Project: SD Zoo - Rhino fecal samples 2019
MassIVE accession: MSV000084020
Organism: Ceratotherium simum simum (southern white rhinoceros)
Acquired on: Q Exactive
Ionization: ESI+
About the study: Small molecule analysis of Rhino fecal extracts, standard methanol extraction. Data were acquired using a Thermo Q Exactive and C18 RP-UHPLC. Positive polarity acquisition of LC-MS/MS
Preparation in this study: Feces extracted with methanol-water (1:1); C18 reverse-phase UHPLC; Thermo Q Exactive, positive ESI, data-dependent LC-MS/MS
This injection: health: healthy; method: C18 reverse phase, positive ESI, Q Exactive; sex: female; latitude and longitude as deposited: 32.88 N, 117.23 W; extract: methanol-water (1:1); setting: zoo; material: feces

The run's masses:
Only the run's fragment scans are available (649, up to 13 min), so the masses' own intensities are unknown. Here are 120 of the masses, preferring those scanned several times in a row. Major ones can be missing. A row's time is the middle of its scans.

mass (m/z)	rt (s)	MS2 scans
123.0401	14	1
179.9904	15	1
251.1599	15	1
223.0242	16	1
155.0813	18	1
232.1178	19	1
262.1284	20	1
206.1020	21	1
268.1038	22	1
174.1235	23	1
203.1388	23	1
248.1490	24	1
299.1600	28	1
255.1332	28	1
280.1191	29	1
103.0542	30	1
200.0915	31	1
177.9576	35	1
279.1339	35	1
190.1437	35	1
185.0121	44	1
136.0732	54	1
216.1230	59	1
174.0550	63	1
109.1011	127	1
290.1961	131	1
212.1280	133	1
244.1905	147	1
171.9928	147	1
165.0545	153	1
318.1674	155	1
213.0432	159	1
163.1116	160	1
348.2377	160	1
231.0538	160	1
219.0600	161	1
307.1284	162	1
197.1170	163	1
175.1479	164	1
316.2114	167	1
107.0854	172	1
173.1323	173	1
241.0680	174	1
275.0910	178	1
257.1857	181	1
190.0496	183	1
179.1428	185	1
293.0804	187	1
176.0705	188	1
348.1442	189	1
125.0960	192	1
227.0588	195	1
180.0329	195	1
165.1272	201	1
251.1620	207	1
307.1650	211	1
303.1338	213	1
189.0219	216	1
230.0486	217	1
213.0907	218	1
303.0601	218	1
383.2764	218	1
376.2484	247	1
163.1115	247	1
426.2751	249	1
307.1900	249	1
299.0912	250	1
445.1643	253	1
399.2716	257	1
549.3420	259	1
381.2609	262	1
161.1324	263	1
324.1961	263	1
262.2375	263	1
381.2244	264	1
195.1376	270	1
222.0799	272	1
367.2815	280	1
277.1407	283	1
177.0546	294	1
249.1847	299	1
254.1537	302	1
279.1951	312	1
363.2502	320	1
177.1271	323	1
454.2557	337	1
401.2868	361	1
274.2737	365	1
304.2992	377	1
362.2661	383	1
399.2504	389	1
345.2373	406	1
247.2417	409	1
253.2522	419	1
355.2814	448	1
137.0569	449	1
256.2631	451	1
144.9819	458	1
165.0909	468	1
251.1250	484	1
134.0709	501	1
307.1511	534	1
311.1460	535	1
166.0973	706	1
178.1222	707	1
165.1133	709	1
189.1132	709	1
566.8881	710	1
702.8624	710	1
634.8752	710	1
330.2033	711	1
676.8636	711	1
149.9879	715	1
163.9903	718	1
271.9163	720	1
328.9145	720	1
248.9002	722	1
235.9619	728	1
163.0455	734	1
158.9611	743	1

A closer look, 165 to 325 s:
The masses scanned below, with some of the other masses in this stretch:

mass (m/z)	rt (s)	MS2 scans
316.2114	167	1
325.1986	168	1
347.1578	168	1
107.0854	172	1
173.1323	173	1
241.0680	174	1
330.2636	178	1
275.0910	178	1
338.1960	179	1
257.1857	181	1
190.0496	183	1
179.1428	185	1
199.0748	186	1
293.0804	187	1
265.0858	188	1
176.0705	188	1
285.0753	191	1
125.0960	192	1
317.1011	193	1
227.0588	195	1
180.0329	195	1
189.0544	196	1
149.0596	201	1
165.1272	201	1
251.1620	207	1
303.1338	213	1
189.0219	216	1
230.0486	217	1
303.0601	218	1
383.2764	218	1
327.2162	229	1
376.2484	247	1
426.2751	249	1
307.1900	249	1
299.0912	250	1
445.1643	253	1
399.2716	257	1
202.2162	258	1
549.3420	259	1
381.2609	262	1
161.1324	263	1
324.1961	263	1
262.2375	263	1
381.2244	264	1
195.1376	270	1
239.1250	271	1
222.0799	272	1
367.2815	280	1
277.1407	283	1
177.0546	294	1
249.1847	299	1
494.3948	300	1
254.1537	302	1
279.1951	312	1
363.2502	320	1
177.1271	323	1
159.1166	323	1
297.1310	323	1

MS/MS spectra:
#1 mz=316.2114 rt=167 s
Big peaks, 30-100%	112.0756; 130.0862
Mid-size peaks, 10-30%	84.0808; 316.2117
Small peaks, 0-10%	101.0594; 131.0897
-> Ion C16H30NO5+, likely [M+H]+ of C16H29NO5; structure open. (p = 0.73).
Peaks: 316.2117: precursor; 130.0862: C6H12NO2+; 112.0756: C6H10NO+; 101.0594: C5H9O2+; 84.0808: C5H10N+

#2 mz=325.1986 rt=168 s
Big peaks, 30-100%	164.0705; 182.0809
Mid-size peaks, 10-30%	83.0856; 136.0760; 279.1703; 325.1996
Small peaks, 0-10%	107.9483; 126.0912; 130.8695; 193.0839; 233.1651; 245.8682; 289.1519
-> Low-mass fragments fit 136.0760 C8H10NO+, 126.0912 C7H12NO+, 83.0856 C6H11+.

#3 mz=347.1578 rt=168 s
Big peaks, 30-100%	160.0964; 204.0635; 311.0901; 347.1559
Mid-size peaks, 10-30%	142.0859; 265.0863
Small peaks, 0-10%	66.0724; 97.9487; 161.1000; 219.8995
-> Low-mass fragments fit 160.0964 C7H14NO3+, 142.0859 C7H12NO2+.

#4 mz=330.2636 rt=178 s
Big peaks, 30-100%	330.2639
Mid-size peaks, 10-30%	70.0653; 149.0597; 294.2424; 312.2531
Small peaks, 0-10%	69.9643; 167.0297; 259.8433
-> Ion C18H36NO4+, likely [M+H]+ of C18H35NO4; structure open. (p = 0.82).
Peaks: 330.2639: precursor; 312.2531: C18H34NO3+ (H2O lost); 294.2424: C18H32NO2+ (2 H2O lost); 149.0597: C9H9O2+; 70.0653: C4H8N+

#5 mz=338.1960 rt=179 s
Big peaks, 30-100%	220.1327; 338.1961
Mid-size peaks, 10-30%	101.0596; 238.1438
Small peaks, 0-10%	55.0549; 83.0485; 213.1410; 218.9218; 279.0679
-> The ion is C18H28NO5+. (p = 0.99).
Ranked candidates for C18H27NO5 [M+H]+: Neosarranicine, CC=C(C)C(=O)OC1CCN2CCC(COC(=O)C(=CC)CO)C12 (0.11); 3,6-tigloyloxy-7-hydroxytropane, CC=C(C)C(=O)OC1CC2C(O)C(OC(=O)C(C)=CC)C(C1)N2C (0.06); something else (0.83)
Peaks: 338.1961: precursor; 238.1438: C13H20NO3+; 220.1327: C13H18NO2+; 101.0596: C5H9O2+; 83.0485: C5H7O+; 55.0549: C4H7+

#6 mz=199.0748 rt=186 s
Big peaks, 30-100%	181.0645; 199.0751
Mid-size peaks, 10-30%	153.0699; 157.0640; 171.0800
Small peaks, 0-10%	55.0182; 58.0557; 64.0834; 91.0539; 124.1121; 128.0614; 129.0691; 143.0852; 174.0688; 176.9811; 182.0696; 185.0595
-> Ion C13H11O2+, likely [M+H]+ of C13H10O2; structure open. (p = 0.91).
Peaks: 199.0751: precursor; 185.0595: C12H9O2+ (CH2 lost); 181.0645: C13H9O+ (H2O lost); 171.0800: C12H11O+ (CO lost); 157.0640: C11H9O+ (C2H2O lost); 153.0699: C12H9+ (CH2O2 lost); 143.0852: C11H11+ (C2O2 lost); 129.0691: C10H9+ (C3H2O2 lost); 91.0539: C7H7+; 55.0182: C3H3O+

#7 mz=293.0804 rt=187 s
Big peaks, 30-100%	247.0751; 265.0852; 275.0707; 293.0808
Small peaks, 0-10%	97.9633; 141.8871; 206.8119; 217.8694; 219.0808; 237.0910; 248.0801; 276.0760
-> The ion is C18H13O4+. (p = 1.00).
Peaks: 293.0808: precursor; 275.0707: C18H11O3+ (H2O lost); 265.0852: C17H13O3+ (CO lost); 247.0751: C17H11O2+ (CH2O2 lost); 237.0910: C16H13O2+ (C2O2 lost); 219.0808: C16H11O+ (C2H2O3 lost)

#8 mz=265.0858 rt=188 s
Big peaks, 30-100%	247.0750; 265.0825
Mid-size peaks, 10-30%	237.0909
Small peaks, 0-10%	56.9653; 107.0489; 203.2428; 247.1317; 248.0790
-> The ion is C17H13O3+. (p = 1.00).
Peaks: 247.0750: C17H11O2+ (H2O lost); 237.0909: C16H13O2+ (CO lost); 107.0489: C7H7O+

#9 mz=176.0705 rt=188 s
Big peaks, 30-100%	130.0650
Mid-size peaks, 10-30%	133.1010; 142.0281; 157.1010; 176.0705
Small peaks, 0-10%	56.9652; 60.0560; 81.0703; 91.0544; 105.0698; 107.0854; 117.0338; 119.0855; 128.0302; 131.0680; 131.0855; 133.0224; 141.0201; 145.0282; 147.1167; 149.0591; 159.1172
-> Ion C10H10NO2+, likely [M+H]+ of C10H9NO2; structure open. (p = 0.99).
Ranked candidates for C10H9NO2 [M+H]+: Indole-3-acetic acid, O=C(O)Cc1c[nH]c2ccccc12 (0.38); 1,2-dihydroquinoline-2-carboxylic acid, O=C(O)C1C=Cc2ccccc2N1 (0.04); something else (0.58)
Peaks: 176.0705: precursor; 145.0282: C9H5O2+ (CH5N lost); 130.0650: C9H8N+ (CH2O2 lost); 105.0698: C8H9+ (C2HNO2 lost); 91.0544: C7H7+ (C3H3NO2 lost)

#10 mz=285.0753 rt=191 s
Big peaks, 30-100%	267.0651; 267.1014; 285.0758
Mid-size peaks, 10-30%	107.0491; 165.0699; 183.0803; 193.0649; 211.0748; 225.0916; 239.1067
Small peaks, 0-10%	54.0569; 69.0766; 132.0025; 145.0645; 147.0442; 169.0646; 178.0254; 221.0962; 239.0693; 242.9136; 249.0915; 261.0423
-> The ion is C16H13O5+. (p = 1.00).
Ranked candidates for C16H12O5 [M+H]+: brazilein, O=C1C=C2CC3(O)COc4cc(O)ccc4C3=C2C=C1O (0.15); something else (0.85)
Peaks: 285.0758: precursor; 267.0651: C16H11O4+ (H2O lost); 239.0693: C15H11O3+ (CH2O2 lost); 211.0748: C14H11O2+ (C2H2O3 lost); 193.0649: C14H9O+ (C2H4O4 lost); 183.0803: C13H11O+; 169.0646: C12H9O+; 165.0699: C13H9+; 147.0442: C9H7O2+; 145.0645: C10H9O+; 107.0491: C7H7O+

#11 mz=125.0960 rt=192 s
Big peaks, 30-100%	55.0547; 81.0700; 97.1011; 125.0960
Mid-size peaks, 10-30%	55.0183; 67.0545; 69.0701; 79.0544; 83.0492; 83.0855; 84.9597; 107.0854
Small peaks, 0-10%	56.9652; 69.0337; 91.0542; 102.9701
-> The ion is C8H13O+. (p = 1.00).
Peaks: 125.0960: precursor; 107.0854: C8H11+ (H2O lost); 97.1011: C7H13+ (CO lost); 83.0855: C6H11+ (C2H2O lost); 83.0492: C5H7O+ (C3H6 lost); 81.0700: C6H9+ (C2H4O lost); 79.0544: C6H7+ (C2H6O lost); 69.0701: C5H9+ (C3H4O lost); 69.0337: C4H5O+ (C4H8 lost); 67.0545: C5H7+ (C3H6O lost); 55.0547: C4H7+ (C4H6O lost); 55.0183: C3H3O+ (C5H10 lost)

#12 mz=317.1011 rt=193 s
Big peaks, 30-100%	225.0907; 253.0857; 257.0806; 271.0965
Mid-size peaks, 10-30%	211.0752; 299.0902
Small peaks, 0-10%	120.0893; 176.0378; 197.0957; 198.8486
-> Ion C17H17O6+, likely [M+H]+ of C17H16O6; structure open. (p = 0.96).
Ranked candidates for C17H16O6 [M+H]+: O=C(O)Cc1cc(Cc2ccc(O)c(CC(=O)O)c2)ccc1O (0.10); CC1(C)OC(CC(=O)O)CC2=C1C(=O)c1c(O)cccc1C2=O (0.06); something else (0.84)
Peaks: 271.0965: C16H15O4+ (CH2O2 lost); 257.0806: C15H13O4+ (C2H4O2 lost); 253.0857: C16H13O3+ (CH2O2 + H2O lost); 225.0907: C15H13O2+ (C2H4O4 lost); 211.0752: C14H11O2+; 197.0957: C14H13O+

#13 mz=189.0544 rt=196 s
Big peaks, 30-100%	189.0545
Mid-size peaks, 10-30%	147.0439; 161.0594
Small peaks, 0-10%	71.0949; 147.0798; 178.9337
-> Ion C11H9O3+, likely [M+H]+ of C11H8O3; structure open. (p = 0.88).
Ranked candidates for C11H8O3 [M+H]+: 4-hydroxy-3-oxo-4H-naphthalene-2-carbaldehyde, O=CC1=Cc2ccccc2C(O)C1=O (0.10); Cc1cccc2c1C(=O)C=C(O)C2=O (in silico) (0.06); 7-methoxynaphthalene-1,2-dione, COc1ccc2c(c1)C(=O)C(=O)C=C2 (0.04); something else (0.80)
Peaks: 189.0545: precursor; 161.0594: C10H9O2+ (CO lost); 147.0439: C9H7O2+ (C2H2O lost)

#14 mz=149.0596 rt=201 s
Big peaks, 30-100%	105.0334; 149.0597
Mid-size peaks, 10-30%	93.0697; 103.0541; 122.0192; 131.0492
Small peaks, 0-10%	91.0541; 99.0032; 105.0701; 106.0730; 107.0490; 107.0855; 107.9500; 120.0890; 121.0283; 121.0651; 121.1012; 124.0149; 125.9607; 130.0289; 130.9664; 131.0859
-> The ion is C9H9O2+. (p = 1.00).
Ranked candidates for C9H8O2 [M+H]+: 6,8a-dihydrochromen-4-one, O=C1C=COC2C=CCC=C12 (0.07); Sistopyrone, C=C=CCc1ccoc(=O)c1 (0.06); something else (0.87)
Peaks: 149.0597: precursor; 131.0492: C9H7O+ (H2O lost); 121.0651: C8H9O+ (CO lost); 121.0283: C7H5O2+ (C2H4 lost); 107.0490: C7H7O+ (C2H2O lost); 105.0701: C8H9+ (CO2 lost); 105.0334: C7H5O+ (C2H4O lost); 103.0541: C8H7+ (CH2O2 lost); 93.0697: C7H9+ (C2O2 lost); 91.0541: C7H7+ (C2H2O2 lost)

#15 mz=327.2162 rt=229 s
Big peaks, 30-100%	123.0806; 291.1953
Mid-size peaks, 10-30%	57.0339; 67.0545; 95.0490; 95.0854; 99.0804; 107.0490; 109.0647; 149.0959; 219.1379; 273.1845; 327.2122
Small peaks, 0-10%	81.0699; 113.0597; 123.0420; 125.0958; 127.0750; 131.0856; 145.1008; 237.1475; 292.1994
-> Ion C18H31O5+, likely [M+H]+ of C18H30O5; structure open. (p = 0.80).
Peaks: 291.1953: C18H27O3+ (2 H2O lost); 273.1845: C18H25O2+ (3 H2O lost); 237.1475: C14H21O3+ (C4H10O2 lost); 149.0959: C10H13O+; 145.1008: C11H13+; 131.0856: C10H11+; 127.0750: C7H11O2+; 125.0958: C8H13O+; 123.0806: C8H11O+; 113.0597: C6H9O2+; 109.0647: C7H9O+; 107.0490: C7H7O+; 99.0804: C6H11O+; 95.0854: C7H11+; 95.0490: C6H7O+; 81.0699: C6H9+; 67.0545: C5H7+; 57.0339: C3H5O+

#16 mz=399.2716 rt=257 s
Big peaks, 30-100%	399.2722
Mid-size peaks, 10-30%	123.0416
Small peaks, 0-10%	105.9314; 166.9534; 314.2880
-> Ion formula probably C20H40NaO6+.

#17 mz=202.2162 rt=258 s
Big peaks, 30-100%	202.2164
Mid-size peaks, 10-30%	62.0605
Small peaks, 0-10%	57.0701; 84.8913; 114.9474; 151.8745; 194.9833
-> Ion formula probably C12H28NO+.

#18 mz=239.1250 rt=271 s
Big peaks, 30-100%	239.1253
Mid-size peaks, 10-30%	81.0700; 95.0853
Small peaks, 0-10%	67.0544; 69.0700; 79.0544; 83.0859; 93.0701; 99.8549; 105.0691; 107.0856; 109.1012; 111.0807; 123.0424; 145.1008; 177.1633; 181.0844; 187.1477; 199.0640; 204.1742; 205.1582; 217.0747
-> Ion C11H20NaO4+, likely [M+Na]+ of C11H20O4; structure open. (p = 0.74).
Ranked candidates for C11H20O4 [M+Na]+: 10-Methoxy-10-oxodecanoic acid, COC(=O)CCCCCCCCC(=O)O (0.06); Dimethyl azelate, COC(=O)CCCCCCCC(=O)OC (0.04); something else (0.90)
Peaks: 239.1253: precursor; 181.0844: C8H14NaO3+ (C3H6O lost); 145.1008: C11H13+; 123.0424: C5H8NaO2+; 111.0807: C7H11O+; 109.1012: C8H13+; 107.0856: C8H11+; 105.0691: C8H9+; 95.0853: C7H11+; 93.0701: C7H9+; 83.0859: C6H11+; 81.0700: C6H9+; 79.0544: C6H7+; 69.0700: C5H9+; 67.0544: C5H7+

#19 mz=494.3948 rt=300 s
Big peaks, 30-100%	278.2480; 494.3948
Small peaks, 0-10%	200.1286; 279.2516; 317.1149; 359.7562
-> Ion formula probably C28H52N3O4+. This ion alone may not settle the call. (p = 0.74).
Peaks: 494.3948: precursor; 278.2480: C18H32NO+; 200.1286: C10H18NO3+

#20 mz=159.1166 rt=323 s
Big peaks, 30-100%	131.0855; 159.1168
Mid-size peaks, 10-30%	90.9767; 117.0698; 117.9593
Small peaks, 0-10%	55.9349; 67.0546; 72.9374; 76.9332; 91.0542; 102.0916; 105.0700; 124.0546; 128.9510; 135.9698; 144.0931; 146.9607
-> The ion is C12H15+. A better scan would help confirm this. (p = 0.94).
Peaks: 159.1168: precursor; 144.0931: C11H12+•; 131.0855: C10H11+ (C2H4 lost); 117.0698: C9H9+ (C3H6 lost); 105.0700: C8H9+ (C4H6 lost); 91.0542: C7H7+ (C5H8 lost); 67.0546: C5H7+ (C7H8 lost)

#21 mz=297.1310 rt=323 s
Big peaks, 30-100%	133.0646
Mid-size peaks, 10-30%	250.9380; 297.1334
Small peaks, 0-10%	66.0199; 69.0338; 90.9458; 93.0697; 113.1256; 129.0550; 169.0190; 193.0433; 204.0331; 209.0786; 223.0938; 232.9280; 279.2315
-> Low-mass fragments fit 129.0550 C6H9O3+, 93.0697 C7H9+, 69.0338 C4H5O+. Candidate ion formulas, none certain: C19H21OS+ 0.16.

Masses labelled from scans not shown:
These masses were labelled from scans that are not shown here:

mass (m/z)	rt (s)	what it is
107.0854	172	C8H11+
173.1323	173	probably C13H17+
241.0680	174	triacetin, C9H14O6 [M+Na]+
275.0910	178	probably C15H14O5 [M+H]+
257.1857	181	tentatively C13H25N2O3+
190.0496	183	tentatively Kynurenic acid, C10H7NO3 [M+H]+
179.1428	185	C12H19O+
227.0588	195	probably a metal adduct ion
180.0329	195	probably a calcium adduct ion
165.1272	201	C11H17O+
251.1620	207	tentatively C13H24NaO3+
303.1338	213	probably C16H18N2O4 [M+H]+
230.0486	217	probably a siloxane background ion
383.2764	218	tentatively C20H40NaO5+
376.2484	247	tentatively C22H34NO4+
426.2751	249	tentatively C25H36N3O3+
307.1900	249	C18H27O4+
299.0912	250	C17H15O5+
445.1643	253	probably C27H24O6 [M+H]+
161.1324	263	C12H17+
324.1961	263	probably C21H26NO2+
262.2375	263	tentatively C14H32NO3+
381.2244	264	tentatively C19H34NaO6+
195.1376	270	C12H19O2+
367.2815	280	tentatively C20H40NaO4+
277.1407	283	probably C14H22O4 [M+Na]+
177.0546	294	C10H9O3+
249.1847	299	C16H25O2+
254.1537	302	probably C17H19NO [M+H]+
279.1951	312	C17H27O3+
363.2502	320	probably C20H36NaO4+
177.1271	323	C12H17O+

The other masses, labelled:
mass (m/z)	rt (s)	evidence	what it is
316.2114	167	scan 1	probably C16H29NO5 [M+H]+
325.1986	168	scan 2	unlabelled
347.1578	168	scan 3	unlabelled
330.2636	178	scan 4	probably C18H35NO4 [M+H]+
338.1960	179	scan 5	C18H28NO5+
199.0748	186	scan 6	probably C13H10O2 [M+H]+
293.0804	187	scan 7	C18H13O4+
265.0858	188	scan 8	C17H13O3+
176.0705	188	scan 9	probably C10H9NO2 [M+H]+
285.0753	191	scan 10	C16H13O5+
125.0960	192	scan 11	C8H13O+
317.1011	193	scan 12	probably C17H16O6 [M+H]+
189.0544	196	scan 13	probably C11H8O3 [M+H]+
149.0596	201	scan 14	C9H9O2+
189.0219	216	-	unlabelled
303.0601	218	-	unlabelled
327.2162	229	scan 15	probably C18H30O5 [M+H]+
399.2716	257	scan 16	tentatively C20H40NaO6+
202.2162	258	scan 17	tentatively C12H28NO+
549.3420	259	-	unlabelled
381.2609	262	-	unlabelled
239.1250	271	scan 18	probably C11H20O4 [M+Na]+
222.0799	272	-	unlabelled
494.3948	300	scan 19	tentatively C28H52N3O4+
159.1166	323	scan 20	probably C12H15+
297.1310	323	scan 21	unlabelled